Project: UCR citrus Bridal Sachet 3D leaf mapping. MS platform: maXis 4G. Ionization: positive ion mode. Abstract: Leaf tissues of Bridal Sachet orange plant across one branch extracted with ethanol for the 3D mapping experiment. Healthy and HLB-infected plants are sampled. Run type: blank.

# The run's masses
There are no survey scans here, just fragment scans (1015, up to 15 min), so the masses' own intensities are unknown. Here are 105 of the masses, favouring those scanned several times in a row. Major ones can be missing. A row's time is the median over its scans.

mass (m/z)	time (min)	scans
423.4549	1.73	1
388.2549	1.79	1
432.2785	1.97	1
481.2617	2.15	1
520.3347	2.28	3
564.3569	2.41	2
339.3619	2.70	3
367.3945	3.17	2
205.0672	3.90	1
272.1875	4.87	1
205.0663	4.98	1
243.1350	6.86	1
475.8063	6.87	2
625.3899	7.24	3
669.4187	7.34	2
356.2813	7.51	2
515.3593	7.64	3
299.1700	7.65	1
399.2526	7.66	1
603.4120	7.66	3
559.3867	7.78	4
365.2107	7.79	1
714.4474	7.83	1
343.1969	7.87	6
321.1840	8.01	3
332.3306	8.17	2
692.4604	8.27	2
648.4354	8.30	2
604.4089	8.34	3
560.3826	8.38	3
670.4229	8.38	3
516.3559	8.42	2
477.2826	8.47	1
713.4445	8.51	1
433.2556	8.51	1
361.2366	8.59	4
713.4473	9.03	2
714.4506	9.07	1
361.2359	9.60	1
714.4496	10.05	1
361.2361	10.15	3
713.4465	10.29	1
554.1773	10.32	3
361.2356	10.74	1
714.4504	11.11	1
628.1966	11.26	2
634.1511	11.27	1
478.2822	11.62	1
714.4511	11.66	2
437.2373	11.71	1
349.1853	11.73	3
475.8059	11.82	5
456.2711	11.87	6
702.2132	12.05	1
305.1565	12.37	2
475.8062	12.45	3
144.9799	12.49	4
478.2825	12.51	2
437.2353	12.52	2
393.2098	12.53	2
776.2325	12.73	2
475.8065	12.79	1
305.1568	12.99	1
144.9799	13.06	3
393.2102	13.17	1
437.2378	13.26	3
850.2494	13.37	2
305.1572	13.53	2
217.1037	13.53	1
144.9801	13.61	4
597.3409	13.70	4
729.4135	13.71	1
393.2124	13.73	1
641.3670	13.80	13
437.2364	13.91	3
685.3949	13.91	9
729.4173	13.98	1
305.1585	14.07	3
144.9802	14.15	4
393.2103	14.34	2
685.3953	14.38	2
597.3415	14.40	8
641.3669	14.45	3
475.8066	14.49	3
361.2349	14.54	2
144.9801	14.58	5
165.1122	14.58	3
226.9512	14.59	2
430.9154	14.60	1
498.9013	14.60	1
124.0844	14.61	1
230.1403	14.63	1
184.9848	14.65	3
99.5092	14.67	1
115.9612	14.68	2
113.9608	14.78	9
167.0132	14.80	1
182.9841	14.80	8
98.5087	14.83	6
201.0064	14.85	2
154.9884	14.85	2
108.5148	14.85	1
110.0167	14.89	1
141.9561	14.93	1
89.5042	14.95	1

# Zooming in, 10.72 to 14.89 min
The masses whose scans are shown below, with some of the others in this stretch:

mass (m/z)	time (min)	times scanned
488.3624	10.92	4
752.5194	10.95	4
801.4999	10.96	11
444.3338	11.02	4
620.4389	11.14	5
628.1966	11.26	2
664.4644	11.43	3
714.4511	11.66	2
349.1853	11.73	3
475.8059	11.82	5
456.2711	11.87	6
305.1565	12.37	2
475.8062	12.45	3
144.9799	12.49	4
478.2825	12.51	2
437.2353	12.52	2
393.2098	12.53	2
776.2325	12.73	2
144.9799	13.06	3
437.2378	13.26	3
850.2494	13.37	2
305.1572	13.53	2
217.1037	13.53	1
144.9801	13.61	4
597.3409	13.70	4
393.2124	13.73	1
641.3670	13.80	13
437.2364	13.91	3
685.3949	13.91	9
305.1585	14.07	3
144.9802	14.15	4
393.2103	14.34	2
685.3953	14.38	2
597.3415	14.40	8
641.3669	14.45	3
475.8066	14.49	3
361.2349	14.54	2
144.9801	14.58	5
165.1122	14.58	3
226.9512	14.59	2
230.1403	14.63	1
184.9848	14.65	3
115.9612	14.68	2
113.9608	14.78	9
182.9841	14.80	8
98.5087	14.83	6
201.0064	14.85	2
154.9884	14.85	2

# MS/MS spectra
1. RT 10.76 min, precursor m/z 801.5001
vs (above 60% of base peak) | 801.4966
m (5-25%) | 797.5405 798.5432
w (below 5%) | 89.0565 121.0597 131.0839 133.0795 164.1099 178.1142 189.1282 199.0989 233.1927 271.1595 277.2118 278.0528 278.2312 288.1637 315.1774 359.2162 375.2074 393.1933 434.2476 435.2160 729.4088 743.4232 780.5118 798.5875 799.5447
Best ion formula, uncertain: C40H74NaO14+. Another ion of the same compound would help confirm this.

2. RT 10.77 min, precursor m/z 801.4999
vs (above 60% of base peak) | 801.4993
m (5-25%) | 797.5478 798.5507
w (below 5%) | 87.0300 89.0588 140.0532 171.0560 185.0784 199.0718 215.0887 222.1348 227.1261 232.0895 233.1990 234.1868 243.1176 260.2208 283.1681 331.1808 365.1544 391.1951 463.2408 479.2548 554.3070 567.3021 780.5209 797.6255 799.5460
Best ion formula, uncertain: C40H74NaO14+. Another ion of the same compound would help confirm this.

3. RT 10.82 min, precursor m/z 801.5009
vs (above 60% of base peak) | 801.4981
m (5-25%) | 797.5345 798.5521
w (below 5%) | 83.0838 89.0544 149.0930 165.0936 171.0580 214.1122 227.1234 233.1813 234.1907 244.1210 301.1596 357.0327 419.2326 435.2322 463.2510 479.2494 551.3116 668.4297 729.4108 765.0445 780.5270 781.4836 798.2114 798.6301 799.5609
Best ion formula, uncertain: C40H74NaO14+. Another ion of the same compound would help confirm this.

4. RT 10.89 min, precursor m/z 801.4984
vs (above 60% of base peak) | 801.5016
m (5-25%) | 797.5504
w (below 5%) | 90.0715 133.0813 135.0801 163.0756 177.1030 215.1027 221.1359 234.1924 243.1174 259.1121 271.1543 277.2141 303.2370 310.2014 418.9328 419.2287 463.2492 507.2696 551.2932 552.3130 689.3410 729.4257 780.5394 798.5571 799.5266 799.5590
Best ion formula, uncertain: C40H74NaO14+. Another ion of the same compound would help confirm this.

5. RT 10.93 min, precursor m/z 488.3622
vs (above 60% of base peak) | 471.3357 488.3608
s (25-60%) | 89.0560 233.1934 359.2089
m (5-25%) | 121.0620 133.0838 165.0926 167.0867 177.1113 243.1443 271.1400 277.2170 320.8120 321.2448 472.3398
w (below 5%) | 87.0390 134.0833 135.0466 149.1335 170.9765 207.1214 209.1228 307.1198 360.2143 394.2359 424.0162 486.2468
Composition C26H50NO7+; not identified further. A better scan would help confirm this.

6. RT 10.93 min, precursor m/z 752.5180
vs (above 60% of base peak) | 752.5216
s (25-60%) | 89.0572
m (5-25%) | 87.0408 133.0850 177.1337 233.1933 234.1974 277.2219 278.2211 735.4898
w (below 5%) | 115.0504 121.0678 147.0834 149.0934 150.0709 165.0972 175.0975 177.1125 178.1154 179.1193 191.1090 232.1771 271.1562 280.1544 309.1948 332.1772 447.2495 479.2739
Precursor loses NH3 to 735.4898.

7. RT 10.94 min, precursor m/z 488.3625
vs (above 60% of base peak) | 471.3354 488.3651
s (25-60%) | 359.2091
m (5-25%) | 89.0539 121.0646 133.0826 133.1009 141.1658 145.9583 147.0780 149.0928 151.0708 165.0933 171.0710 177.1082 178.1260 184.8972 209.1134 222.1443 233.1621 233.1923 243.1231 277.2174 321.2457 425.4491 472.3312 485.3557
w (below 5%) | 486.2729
Precursor loses NH3 to 471.3354. By mass alone: 133.1009 C10H13+.

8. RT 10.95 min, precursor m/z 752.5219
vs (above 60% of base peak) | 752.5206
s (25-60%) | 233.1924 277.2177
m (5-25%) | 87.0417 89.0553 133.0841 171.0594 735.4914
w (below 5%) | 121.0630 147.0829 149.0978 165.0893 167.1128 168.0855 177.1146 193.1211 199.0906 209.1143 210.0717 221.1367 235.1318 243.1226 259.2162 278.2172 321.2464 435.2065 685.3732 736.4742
Best ion formula, uncertain: C38H74NO13+. A better scan would help confirm this.

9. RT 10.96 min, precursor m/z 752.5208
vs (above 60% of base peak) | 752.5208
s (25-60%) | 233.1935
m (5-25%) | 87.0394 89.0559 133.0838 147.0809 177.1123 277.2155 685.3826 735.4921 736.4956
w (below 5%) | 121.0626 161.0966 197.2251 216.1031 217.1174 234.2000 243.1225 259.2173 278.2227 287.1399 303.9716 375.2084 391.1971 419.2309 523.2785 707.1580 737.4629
Composition C38H74NO13+; not identified further. A better scan would help confirm this.

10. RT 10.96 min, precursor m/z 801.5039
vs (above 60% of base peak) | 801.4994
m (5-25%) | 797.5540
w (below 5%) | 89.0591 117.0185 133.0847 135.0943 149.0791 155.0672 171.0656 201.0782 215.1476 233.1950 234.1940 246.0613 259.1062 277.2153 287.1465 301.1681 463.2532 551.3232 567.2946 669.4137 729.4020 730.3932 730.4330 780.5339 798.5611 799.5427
Best ion formula, uncertain: C40H74NaO14+. Another ion of the same compound would help confirm this.

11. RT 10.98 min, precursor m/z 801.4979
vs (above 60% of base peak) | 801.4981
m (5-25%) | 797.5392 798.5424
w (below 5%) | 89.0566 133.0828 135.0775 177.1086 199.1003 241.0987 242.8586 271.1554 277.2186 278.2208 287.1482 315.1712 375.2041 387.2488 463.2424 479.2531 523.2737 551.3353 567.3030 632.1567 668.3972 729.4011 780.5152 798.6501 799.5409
Best ion formula, uncertain: C40H74NaO14+. Another ion of the same compound would help confirm this.

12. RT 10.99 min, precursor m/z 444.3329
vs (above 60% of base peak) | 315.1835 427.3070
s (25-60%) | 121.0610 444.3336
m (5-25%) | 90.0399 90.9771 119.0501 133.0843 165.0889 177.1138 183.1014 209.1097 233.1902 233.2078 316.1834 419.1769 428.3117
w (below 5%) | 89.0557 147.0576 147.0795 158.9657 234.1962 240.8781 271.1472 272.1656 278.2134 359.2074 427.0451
Likely CC(C)(C)CC(C)(C)c1ccc(OCCOCCOCCOCCOCCO)cc1 (C24H42O6, [M+NH4]+). Class: Benzene and substituted derivatives. A better scan would help confirm this.
Fragment ions: 444.3336 C24H46NO6+ precursor; 427.3070 C24H43O6+ loss of NH3; 183.1014 C10H15O3+; 147.0795 C10H11O+; 119.0501 C8H7O+
Ranked candidates for C24H42O6 [M+NH4]+: 0.72 CC(C)(C)CC(C)(C)c1ccc(OCCOCCOCCOCCOCCO)cc1; 0.28 none of these

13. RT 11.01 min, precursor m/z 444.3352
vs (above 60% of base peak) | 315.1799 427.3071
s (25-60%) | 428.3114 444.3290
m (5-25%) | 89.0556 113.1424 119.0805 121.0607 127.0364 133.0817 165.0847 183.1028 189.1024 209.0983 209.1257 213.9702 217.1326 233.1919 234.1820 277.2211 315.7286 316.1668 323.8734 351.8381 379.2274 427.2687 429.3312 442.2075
Likely CC(C)(C)CC(C)(C)c1ccc(OCCOCCOCCOCCOCCO)cc1 (C24H42O6, [M+NH4]+). A better scan would help confirm this.
Fragment ions: 444.3290 C24H46NO6+ precursor; 427.3071 C24H43O6+ loss of NH3; 315.1799 C16H27O6+ (piece *c1ccc(OCCOCCOCCOCCOCCO)cc1)
Ranked candidates for C24H42O6 [M+NH4]+: 0.71 CC(C)(C)CC(C)(C)c1ccc(OCCOCCOCCOCCOCCO)cc1; 0.29 none of these

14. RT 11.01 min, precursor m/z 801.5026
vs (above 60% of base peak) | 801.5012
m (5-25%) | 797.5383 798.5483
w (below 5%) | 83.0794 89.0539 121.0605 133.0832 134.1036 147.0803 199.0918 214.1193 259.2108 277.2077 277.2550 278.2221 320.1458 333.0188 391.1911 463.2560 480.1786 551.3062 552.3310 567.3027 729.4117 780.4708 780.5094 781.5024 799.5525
Best ion formula, uncertain: C40H74NaO14+. Another ion of the same compound would help confirm this.

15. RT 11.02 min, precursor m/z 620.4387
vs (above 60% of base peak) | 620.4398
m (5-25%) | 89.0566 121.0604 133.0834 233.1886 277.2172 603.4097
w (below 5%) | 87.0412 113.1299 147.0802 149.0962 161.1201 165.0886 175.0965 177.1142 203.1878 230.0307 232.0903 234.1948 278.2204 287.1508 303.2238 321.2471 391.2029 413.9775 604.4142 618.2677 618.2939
Tentatively Igepal CA, CC(C)(C)CC(C)(C)c1ccc(OCCOCCOCCOCCOCCOCCOCCOCCOCCO)cc1 (C32H58O10, [M+NH4]+). Class: Benzene and substituted derivatives.
Fragment ions: 620.4398 C32H62NO10+ precursor; 603.4097 C32H59O10+ loss of NH3; 230.0307 C8H8NO7+; 175.0965 C8H15O4+; 149.0962 C10H13O+; 147.0802 C10H11O+
Ranked candidates for C32H58O10 [M+NH4]+: 0.56 Igepal CA, CC(C)(C)CC(C)(C)c1ccc(OCCOCCOCCOCCOCCOCCOCCOCCOCCO)cc1; 0.13 CCCCCCCCc1ccc(OCCOCCOCCOCCOCCOCCOCCOCCOCCO)cc1; 0.31 none of these

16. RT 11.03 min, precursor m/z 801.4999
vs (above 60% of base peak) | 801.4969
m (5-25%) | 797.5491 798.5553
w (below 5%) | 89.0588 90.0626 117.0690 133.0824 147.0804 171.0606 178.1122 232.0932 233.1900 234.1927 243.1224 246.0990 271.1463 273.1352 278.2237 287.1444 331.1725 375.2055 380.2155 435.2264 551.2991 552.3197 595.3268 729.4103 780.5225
Best ion formula, uncertain: C40H74NaO14+. Another ion of the same compound would help confirm this.
Fragment ions: 801.4969 C40H74NaO14+ precursor; 243.1224 C12H19O5+; 171.0606 C6H12NaO4+; 147.0804 C10H11O+; 117.0690 C9H9+; 89.0588 C4H9O2+

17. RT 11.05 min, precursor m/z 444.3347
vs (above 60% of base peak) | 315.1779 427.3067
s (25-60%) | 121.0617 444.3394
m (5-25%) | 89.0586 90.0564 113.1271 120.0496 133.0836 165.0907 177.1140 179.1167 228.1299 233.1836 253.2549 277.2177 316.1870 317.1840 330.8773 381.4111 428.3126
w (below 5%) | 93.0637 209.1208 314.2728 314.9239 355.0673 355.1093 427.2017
Best ion formula, uncertain: C24H46NO6+. A better scan would help confirm this.
Fragment ions: 427.3067 C24H43O6+ loss of NH3; 315.1779 C16H27O6+ loss of C8H19N

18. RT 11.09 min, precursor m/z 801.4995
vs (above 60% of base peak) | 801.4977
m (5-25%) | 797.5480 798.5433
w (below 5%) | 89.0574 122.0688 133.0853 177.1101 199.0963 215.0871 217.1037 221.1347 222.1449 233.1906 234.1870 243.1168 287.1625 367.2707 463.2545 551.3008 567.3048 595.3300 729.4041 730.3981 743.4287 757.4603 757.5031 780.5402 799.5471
Best ion formula, uncertain: C40H74NaO14+. Another ion of the same compound would help confirm this.

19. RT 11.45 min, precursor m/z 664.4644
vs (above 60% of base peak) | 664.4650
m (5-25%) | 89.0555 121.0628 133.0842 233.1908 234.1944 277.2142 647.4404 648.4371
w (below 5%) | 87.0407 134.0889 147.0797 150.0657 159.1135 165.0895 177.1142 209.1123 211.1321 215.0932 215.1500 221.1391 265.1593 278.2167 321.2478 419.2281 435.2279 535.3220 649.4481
Composition C34H66NO11+; not identified further.
Fragment ions: 664.4650 C34H66NO11+ precursor; 647.4404 C34H63O11+ loss of NH3; 419.2281 C20H35O9+; 265.1593 C19H21O+; 221.1391 C10H21O5+; 211.1321 C12H19O3+; 147.0797 C10H11O+

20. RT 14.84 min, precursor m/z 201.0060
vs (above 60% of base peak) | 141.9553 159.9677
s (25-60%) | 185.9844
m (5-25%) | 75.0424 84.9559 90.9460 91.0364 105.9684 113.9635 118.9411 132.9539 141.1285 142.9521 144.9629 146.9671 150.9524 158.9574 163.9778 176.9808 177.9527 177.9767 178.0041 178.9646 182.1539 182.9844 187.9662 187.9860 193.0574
Precursor loses C3H6 to 158.9574. By mass alone: 75.0424 C3H7O2+.

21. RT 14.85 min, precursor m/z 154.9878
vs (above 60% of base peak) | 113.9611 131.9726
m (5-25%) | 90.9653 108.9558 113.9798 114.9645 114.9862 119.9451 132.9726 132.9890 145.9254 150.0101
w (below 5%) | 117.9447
Likely inorganic or metal-containing ion.

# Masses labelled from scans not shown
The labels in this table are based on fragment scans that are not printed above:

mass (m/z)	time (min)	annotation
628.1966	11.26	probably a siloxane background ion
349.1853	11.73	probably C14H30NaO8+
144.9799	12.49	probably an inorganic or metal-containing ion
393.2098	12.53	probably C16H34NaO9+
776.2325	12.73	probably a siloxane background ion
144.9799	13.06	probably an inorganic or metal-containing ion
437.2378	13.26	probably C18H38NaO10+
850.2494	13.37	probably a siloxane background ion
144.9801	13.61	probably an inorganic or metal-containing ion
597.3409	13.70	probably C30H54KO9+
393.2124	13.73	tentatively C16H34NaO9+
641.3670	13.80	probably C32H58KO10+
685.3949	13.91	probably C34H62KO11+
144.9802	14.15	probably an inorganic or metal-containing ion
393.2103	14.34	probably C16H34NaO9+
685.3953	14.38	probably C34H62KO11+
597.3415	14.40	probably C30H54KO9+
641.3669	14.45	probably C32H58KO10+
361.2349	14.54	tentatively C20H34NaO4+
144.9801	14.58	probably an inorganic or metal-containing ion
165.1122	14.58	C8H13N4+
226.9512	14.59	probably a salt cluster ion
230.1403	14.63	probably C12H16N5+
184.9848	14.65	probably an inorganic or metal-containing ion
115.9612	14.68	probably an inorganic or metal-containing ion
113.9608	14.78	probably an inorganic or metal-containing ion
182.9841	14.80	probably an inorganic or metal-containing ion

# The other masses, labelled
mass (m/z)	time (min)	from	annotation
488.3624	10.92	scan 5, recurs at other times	probably C26H50NO7+ (perhaps background, or a peak's tail)
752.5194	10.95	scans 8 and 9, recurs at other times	tentatively C38H74NO13+ (perhaps background, or a peak's tail)
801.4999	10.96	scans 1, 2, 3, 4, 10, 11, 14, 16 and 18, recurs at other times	tentatively C40H74NaO14+ (perhaps background, or a peak's tail)
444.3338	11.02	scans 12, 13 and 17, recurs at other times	likely CC(C)(C)CC(C)(C)c1ccc(OCCOCCOCCOCCOCCO)cc1, C24H42O6 [M+NH4]+, usually a lab contaminant (perhaps background, or a peak's tail)
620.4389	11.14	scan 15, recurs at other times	tentatively Igepal CA, C32H58O10 [M+NH4]+, usually a lab contaminant (perhaps background, or a peak's tail)
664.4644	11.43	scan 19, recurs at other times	C34H66NO11+ (perhaps background, or a peak's tail)
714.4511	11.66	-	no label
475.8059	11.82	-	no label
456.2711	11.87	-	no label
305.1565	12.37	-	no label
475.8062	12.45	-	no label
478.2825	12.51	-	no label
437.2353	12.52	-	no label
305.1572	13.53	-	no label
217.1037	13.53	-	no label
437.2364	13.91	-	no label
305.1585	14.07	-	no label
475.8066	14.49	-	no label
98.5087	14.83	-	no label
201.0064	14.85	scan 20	no label
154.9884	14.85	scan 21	probably an inorganic or metal-containing ion